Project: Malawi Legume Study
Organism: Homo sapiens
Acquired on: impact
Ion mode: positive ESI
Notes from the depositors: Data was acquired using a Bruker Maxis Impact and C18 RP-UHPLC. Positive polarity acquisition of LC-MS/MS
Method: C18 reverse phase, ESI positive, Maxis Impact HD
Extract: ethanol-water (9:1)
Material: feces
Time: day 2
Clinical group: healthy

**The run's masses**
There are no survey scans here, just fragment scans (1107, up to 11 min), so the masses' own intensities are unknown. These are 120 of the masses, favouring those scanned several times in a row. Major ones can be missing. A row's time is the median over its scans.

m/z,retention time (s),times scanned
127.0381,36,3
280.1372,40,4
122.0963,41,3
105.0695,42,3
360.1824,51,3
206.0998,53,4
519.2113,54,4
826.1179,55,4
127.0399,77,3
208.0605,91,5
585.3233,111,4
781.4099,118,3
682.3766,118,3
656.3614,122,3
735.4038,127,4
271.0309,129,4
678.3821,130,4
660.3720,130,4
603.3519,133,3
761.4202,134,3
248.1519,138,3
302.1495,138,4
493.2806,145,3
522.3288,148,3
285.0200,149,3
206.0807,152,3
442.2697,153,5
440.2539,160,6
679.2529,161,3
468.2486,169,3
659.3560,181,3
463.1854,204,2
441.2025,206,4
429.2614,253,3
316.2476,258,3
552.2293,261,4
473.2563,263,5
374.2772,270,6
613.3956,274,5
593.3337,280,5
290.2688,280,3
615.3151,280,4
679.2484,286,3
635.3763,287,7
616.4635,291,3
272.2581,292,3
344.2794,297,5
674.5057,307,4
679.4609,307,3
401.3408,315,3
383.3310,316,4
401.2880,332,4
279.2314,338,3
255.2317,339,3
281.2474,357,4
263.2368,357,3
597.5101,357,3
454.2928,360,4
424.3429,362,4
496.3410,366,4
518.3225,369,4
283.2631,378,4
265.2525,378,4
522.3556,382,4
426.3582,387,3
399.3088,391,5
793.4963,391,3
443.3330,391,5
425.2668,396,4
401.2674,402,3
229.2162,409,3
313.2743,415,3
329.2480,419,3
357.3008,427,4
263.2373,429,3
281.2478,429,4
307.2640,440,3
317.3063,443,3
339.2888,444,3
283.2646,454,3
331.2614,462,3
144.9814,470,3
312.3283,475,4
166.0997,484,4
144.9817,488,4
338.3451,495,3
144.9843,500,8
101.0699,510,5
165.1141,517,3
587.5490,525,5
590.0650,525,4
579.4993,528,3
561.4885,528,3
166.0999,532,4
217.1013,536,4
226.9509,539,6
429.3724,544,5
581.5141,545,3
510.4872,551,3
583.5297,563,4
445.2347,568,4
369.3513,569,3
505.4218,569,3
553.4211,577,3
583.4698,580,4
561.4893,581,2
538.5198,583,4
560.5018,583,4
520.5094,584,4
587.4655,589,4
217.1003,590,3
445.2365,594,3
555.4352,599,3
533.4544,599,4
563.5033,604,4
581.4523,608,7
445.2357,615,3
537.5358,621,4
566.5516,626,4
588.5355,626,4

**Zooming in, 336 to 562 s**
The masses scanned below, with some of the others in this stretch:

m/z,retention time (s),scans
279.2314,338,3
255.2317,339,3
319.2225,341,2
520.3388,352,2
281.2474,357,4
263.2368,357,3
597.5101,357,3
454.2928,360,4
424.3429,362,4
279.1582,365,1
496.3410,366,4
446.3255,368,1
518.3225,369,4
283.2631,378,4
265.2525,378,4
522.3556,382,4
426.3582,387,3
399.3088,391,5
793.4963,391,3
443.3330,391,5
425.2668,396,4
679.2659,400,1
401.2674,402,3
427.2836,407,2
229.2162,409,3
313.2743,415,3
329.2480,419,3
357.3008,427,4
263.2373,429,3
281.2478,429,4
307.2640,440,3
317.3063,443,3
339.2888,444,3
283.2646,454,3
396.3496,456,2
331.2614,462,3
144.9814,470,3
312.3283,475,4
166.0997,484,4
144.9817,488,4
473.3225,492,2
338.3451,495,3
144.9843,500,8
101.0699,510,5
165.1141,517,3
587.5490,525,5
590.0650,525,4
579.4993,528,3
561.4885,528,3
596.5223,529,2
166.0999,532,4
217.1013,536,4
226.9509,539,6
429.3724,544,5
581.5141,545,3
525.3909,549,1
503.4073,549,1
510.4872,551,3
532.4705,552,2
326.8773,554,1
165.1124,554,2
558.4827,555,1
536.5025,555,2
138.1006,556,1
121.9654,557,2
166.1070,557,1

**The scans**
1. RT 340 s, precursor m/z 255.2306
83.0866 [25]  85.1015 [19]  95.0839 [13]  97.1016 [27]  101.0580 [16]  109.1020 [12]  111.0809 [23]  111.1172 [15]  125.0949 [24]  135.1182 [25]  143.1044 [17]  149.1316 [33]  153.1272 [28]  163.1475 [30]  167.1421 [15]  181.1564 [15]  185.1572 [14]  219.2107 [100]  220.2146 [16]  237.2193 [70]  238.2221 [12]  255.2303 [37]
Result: Composition C16H31O2+; not identified further.
Assigned peaks: 255.2303 C16H31O2+ precursor; 237.2193 C16H29O+; 219.2107 C16H27+; 181.1564 C12H21O+; 167.1421 C11H19O+; 153.1272 C10H17O+; 125.0949 C8H13O+; 111.1172 C8H15+; 111.0809 C7H11O+; 109.1020 C8H13+; 101.0580 C5H9O2+; 97.1016 C7H13+; 95.0839 C7H11+; 85.1015 C6H13+; 83.0866 C6H11+

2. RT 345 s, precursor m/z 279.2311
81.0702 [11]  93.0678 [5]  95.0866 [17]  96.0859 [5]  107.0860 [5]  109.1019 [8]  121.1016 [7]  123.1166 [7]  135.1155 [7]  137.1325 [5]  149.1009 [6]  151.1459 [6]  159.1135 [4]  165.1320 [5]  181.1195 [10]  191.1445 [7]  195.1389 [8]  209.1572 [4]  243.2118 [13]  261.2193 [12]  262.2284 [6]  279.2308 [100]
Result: Composition C18H31O2+; not identified further.
Assigned peaks: 279.2308 C18H31O2+ precursor; 261.2193 C18H29O+; 243.2118 C18H27+; 195.1389 C12H19O2+; 191.1445 C13H19O+; 137.1325 C10H17+; 135.1155 C10H15+; 123.1166 C9H15+; 121.1016 C9H13+; 109.1019 C8H13+; 107.0860 C8H11+; 95.0866 C7H11+; 81.0702 C6H9+

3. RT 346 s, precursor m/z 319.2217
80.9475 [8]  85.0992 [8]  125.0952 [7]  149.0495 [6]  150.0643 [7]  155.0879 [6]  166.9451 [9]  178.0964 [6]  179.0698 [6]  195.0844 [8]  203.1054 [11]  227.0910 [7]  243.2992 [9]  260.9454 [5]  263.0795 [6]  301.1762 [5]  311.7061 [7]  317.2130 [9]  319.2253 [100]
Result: Ion formula probably C18H32NaO3+. This scan alone may not settle the call.

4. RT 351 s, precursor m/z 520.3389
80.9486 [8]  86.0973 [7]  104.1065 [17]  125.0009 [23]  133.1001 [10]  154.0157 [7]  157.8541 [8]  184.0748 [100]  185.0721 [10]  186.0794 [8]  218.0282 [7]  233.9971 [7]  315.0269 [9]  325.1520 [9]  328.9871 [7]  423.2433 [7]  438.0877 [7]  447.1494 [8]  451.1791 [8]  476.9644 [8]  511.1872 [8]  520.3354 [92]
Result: Lipid: LPC 18:2 (C26H50NO7P, [M+H]+). The chain is known only by its carbons and double bonds.
Assigned peaks: 520.3354 C26H51NO7P+ precursor; 133.1001 C10H13+; 125.0009 C2H6O4P+; 104.1065 C5H14NO+; 86.0973 C5H12N+

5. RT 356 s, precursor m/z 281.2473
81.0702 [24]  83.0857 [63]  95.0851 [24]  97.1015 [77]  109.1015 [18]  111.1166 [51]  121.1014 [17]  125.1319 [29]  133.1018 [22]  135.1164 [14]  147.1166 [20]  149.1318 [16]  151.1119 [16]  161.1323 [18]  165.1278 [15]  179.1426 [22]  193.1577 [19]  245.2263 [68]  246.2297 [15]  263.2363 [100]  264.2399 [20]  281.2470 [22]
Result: Composition C18H33O2+; not identified further. Likely class: Fatty Acyls.
Assigned peaks: 281.2470 C18H33O2+ precursor; 263.2363 C18H31O+; 245.2263 C18H29+; 193.1577 C13H21O+; 179.1426 C12H19O+; 165.1278 C11H17O+; 151.1119 C10H15O+; 149.1318 C11H17+; 147.1166 C11H15+; 135.1164 C10H15+; 133.1018 C10H13+; 125.1319 C9H17+; 121.1014 C9H13+; 111.1166 C8H15+; 109.1015 C8H13+; 97.1015 C7H13+; 95.0851 C7H11+; 83.0857 C6H11+; 81.0702 C6H9+

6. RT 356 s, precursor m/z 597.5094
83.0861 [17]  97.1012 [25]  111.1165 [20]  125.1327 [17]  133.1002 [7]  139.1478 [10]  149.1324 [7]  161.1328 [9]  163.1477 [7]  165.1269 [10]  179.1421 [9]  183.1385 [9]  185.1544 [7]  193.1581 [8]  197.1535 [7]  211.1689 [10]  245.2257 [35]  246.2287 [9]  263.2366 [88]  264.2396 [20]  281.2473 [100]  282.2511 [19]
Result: Composition C36H69O6+; not identified further. Likely class: Fatty Acyls.
Assigned peaks: 281.2473 C18H33O2+; 263.2366 C18H31O+; 245.2257 C18H29+; 211.1689 C13H23O2+; 197.1535 C12H21O2+; 193.1581 C13H21O+; 185.1544 C11H21O2+; 183.1385 C11H19O2+; 179.1421 C12H19O+; 165.1269 C11H17O+; 163.1477 C12H19+; 161.1328 C12H17+; 149.1324 C11H17+; 139.1478 C10H19+; 133.1002 C10H13+; 125.1327 C9H17+; 111.1165 C8H15+; 97.1012 C7H13+; 83.0861 C6H11+

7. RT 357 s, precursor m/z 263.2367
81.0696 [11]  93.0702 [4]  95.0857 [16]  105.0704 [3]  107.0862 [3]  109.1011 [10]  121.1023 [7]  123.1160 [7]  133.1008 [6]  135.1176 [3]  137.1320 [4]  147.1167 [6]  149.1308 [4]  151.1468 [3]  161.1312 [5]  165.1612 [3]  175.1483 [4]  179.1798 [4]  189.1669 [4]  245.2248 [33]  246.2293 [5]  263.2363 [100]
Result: Composition C18H31O+; not identified further. Likely class: Fatty Acyls.
Assigned peaks: 263.2363 C18H31O+ precursor; 245.2248 C18H29+; 179.1798 C13H23+; 175.1483 C13H19+; 161.1312 C12H17+; 151.1468 C11H19+; 149.1308 C11H17+; 147.1167 C11H15+; 137.1320 C10H17+; 135.1176 C10H15+; 133.1008 C10H13+; 123.1160 C9H15+; 121.1023 C9H13+; 109.1011 C8H13+; 107.0862 C8H11+; 105.0704 C8H9+; 95.0857 C7H11+; 93.0702 C7H9+; 81.0696 C6H9+

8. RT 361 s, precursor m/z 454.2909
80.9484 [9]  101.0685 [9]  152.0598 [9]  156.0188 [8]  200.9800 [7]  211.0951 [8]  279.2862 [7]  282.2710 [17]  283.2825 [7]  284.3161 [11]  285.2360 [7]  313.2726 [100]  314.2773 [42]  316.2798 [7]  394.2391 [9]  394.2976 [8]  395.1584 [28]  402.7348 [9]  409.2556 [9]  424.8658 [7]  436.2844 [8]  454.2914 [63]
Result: lysophosphatidylethanolamine; LPE 16:0; C21H44NO7P; [M+H]+.
Assigned peaks: 454.2914 C21H45NO7P+ precursor; 436.2844 C21H43NO6P+; 313.2726 C19H37O3+; 211.0951 C11H15O4+

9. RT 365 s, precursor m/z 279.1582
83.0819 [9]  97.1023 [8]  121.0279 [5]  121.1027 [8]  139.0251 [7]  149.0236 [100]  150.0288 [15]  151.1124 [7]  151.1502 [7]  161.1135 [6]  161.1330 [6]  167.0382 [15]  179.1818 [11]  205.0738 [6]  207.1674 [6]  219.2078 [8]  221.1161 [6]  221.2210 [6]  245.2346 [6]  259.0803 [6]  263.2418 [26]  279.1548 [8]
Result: Likely formula C16H22O4 ([M+H]+, ion C16H23O4+). Likely class: Benzene and substituted derivatives.
Ranked candidates for C16H22O4 [M+H]+: Dibutyl phthalate, CCCCOC(=O)c1ccccc1C(=O)OCCCC 0.11; Diisobutyl phthalate, CC(C)COC(=O)c1ccccc1C(=O)OCC(C)C 0.06; Dibutyl terephthalate, CCCCOC(=O)c1ccc(C(=O)OCCCC)cc1 0.03; something else 0.80
Assigned peaks: 221.1161 C13H17O3+; 161.1330 C12H17+; 151.1124 C10H15O+; 149.0236 C8H5O3+; 121.0279 C7H5O2+; 97.1023 C7H13+

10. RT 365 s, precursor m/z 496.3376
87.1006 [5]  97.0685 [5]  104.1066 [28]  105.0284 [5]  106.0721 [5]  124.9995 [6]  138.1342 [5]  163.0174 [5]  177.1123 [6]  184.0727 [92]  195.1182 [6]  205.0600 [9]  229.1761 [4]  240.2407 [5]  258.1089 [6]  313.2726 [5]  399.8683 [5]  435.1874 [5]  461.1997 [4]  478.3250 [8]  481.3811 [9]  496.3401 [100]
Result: [M+H]+ of LPC 16:0, C24H50NO7P (rule-based lipid annotation).
Assigned peaks: 496.3401 C24H51NO7P+ precursor; 478.3250 C24H49NO6P+; 313.2726 C19H37O3+; 258.1089 C8H21NO6P+; 205.0600 C8H14O4P+; 195.1182 C15H15+; 184.0727 C5H15NO4P+; 124.9995 C2H6O4P+; 104.1066 C5H14NO+

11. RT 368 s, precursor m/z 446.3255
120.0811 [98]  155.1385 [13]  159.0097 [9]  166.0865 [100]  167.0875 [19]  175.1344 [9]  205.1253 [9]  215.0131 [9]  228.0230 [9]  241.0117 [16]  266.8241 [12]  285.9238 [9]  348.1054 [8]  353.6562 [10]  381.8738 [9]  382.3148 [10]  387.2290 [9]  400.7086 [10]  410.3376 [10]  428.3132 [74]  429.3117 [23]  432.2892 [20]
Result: Composition C27H44NO4+; not identified further. Likely class: Carboxylic acids and derivatives.
Assigned peaks: 428.3132 C27H42NO3+; 166.0865 C9H12NO2+; 120.0811 C8H10N+

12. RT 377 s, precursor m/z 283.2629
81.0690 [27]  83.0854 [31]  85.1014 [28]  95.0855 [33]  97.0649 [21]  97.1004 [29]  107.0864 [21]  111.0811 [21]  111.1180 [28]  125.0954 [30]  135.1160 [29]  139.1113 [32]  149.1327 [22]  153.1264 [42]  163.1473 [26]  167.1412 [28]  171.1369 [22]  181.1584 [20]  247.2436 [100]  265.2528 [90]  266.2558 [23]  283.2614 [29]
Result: Composition C18H35O2+; not identified further.
Assigned peaks: 283.2614 C18H35O2+ precursor; 265.2528 C18H33O+; 247.2436 C18H31+; 181.1584 C12H21O+; 171.1369 C10H19O2+; 167.1412 C11H19O+; 153.1264 C10H17O+; 149.1327 C11H17+; 139.1113 C9H15O+; 135.1160 C10H15+; 125.0954 C8H13O+; 111.1180 C8H15+; 111.0811 C7H11O+; 107.0864 C8H11+; 97.1004 C7H13+; 97.0649 C6H9O+; 95.0855 C7H11+; 85.1014 C6H13+; 83.0854 C6H11+; 81.0690 C6H9+

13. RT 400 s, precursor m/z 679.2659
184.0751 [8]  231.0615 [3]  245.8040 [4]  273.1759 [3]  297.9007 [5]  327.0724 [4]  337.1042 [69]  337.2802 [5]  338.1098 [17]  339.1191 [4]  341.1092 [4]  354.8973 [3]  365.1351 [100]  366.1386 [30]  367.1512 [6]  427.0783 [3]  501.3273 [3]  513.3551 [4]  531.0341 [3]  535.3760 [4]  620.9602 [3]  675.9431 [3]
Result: No formula scored well. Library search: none.

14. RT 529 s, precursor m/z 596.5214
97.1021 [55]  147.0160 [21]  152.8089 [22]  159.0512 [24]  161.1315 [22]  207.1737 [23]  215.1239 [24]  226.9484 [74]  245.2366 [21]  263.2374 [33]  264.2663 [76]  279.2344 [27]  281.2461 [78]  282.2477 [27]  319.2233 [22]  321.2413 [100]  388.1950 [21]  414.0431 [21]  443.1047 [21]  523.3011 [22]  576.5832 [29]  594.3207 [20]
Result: Ion formula probably C36H70NO5+. Another ion of the same compound would help confirm this.
Assigned peaks: 321.2413 C20H33O3+; 319.2233 C20H31O3+; 281.2461 C18H33O2+; 264.2663 C18H34N+; 263.2374 C18H31O+; 207.1737 C14H23O+; 161.1315 C12H17+; 97.1021 C7H13+

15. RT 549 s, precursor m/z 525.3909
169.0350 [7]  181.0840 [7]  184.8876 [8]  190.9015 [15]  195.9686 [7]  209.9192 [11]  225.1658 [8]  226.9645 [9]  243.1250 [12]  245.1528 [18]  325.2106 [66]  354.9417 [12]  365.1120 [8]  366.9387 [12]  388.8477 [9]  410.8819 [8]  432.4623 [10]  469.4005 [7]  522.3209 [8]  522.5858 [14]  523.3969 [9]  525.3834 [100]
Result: No formula scored well. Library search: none.

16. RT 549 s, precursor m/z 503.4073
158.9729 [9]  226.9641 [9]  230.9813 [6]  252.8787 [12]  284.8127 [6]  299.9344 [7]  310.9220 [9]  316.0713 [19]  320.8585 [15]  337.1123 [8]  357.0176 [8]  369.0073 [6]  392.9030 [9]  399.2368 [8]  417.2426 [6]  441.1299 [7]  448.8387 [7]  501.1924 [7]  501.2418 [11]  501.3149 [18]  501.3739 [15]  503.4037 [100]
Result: Composition C30H56NaO4+; not identified further. Another ion of the same compound would help confirm this.

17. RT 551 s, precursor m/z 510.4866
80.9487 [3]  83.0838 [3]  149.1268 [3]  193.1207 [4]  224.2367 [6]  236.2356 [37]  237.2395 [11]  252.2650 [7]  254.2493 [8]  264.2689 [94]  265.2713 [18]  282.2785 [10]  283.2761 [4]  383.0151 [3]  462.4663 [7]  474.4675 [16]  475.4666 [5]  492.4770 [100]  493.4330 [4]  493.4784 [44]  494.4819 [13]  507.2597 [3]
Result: ceramide; Cer 32:1;O2; C32H63NO3; [M+H]+.
Assigned peaks: 492.4770 C32H62NO2+; 474.4675 C32H60NO+; 462.4663 C31H60NO+; 282.2785 C18H36NO+; 264.2689 C18H34N+; 254.2493 C16H32NO+; 236.2356 C16H30N+; 224.2367 C15H30N+

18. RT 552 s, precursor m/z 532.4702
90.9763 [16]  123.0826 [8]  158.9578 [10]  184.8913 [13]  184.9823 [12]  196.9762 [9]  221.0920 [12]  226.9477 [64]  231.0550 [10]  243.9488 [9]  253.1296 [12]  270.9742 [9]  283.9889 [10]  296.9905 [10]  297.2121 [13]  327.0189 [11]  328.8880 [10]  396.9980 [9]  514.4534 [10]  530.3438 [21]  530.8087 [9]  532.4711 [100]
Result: Comes out with scan 17, and together they fit one molecule, C32H63NO3, as [M+H]+ there and [M+Na]+ here. The ion is then C32H63NNaO3+.

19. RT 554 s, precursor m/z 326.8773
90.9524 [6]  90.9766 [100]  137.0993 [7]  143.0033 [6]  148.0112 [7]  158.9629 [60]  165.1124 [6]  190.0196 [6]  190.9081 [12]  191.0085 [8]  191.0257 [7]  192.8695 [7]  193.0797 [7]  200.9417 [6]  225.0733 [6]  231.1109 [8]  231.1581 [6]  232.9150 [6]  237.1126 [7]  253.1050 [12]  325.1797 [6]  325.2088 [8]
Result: Reads as salt cluster ion (C2H4O4Cl2F3Na3K+). This scan alone may not settle the call.

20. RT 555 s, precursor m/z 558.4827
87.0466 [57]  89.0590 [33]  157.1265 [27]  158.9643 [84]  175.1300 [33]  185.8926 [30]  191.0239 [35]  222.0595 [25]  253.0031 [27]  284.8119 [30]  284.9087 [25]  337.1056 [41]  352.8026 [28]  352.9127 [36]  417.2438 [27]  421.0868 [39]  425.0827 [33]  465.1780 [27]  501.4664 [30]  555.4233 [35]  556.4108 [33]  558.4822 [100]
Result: Composition C34H65NNaO3+; not identified further. Another ion of the same compound would help confirm this. Some main peaks are unassigned, so the spectrum may be mixed.

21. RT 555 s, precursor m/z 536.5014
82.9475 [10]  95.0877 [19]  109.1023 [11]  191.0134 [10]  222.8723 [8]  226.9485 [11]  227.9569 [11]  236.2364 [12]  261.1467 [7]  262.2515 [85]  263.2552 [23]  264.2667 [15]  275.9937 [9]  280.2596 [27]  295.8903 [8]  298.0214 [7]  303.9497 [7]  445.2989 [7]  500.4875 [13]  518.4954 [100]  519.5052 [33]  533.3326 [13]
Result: Likely formula C34H65NO3 ([M+H]+, ion C34H66NO3+). Likely class: Sphingolipids.
Assigned peaks: 518.4954 C34H64NO2+; 280.2596 C18H34NO+; 264.2667 C18H34N+; 262.2515 C18H32N+; 236.2364 C16H30N+; 109.1023 C8H13+

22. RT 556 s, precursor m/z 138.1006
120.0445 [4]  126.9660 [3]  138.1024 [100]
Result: Ion formula probably C7H12N3+.

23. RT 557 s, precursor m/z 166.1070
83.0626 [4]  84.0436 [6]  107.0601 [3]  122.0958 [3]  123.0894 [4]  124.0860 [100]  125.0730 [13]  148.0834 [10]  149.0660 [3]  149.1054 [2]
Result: Ion formula probably C7H12N5+. This scan alone may not settle the call.
Ranked candidates for C7H11N5 [M+H]+: 2-(4,6-dimethylpyrimidin-2-yl)guanidine, Cc1cc(C)nc(N=C(N)N)n1 0.13; 2-(2,6-dimethylpyrimidin-4-yl)guanidine, Cc1cc(N=C(N)N)nc(C)n1 0.05; something else 0.82
Assigned peaks: 124.0860 C6H10N3+

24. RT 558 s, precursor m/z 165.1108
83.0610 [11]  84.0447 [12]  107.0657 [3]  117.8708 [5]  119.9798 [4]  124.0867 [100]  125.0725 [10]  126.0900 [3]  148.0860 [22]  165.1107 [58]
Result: Small ions: 83.0610 C4H7N2+. No formula scored well. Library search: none.

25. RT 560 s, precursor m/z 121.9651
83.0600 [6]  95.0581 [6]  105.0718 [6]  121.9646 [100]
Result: Reads as inorganic or metal-containing ion. This scan alone may not settle the call.

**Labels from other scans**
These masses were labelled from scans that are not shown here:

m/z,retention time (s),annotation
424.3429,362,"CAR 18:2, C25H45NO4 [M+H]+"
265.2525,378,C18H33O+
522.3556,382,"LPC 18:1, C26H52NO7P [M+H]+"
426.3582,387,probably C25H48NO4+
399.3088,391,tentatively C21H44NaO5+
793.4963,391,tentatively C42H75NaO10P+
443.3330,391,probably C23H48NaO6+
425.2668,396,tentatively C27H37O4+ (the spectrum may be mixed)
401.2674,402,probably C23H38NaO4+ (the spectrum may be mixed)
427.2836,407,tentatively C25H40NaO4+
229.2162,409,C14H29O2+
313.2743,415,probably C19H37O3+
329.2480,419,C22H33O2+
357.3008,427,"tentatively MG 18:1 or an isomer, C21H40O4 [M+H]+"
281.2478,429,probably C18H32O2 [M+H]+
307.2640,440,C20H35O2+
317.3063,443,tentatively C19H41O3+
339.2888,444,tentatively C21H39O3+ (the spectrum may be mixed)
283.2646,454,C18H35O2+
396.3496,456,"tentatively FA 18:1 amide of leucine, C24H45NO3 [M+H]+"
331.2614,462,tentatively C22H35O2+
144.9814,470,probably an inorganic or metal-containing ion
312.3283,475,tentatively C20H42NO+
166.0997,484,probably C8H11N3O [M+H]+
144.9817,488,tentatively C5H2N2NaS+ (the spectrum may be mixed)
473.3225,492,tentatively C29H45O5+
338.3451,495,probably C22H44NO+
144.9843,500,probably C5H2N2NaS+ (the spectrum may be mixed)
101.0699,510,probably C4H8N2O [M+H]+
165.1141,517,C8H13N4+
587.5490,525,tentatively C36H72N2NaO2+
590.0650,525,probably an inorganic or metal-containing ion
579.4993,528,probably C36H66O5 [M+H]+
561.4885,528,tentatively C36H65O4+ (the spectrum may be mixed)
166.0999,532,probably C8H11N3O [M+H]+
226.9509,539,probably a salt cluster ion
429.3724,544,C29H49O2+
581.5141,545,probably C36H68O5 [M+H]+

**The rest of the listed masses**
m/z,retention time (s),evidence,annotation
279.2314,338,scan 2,C18H31O2+
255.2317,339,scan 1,C16H31O2+
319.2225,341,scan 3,tentatively C18H32NaO3+
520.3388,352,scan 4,"LPC 18:2, C26H50NO7P [M+H]+"
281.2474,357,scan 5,C18H33O2+
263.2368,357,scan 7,C18H31O+
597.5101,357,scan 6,C36H69O6+
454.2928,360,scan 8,"LPE 16:0, C21H44NO7P [M+H]+"
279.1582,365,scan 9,probably C16H22O4 [M+H]+
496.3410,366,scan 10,"LPC 16:0, C24H50NO7P [M+H]+"
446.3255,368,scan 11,C27H44NO4+
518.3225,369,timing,probably [M+Na]+ of the molecule that gives 496.3410 (LPC 16:0)
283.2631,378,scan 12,C18H35O2+
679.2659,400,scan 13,unknown
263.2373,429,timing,probably [M+H-H2O]+ of the molecule that gives 281.2478 (C18H32O2)
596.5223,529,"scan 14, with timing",probably [M+NH4]+ of the molecule that gives 579.4993 (C36H66O5)
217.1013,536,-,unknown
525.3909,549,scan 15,unknown
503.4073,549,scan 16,probably C30H56NaO4+
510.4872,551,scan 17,"Cer 32:1;O2, C32H63NO3 [M+H]+"
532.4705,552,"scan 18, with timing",probably [M+Na]+ of the molecule that gives 510.4872 (Cer 32:1;O2)
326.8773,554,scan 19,probably a salt cluster ion
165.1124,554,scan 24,unknown
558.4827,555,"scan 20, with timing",probably [M+Na]+ of the molecule that gives 536.5025 (C34H65NO3)
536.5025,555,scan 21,probably C34H65NO3 [M+H]+
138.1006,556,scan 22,tentatively C7H12N3+
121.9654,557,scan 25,probably an inorganic or metal-containing ion
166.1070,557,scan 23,tentatively C7H12N5+

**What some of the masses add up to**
- At 366 s, 2 masses probably come from one molecule, LPC 16:0 (C24H50NO7P): 496.3410 [M+H]+ and 518.3225 [M+Na]+.
- At 429 s, 2 masses probably come from one molecule, C18H32O2: 281.2478 [M+H]+ and 263.2373 [M+H-H2O]+.
- At 528 s, 2 masses probably come from one molecule, C36H66O5: 579.4993 [M+H]+ and 596.5223 [M+NH4]+.
- At 551 s, 2 masses probably come from one molecule, Cer 32:1;O2 (C32H63NO3): 510.4872 [M+H]+ and 532.4705 [M+Na]+.
- At 555 s, 2 masses probably come from one molecule, C34H65NO3: 536.5025 [M+H]+ and 558.4827 [M+Na]+.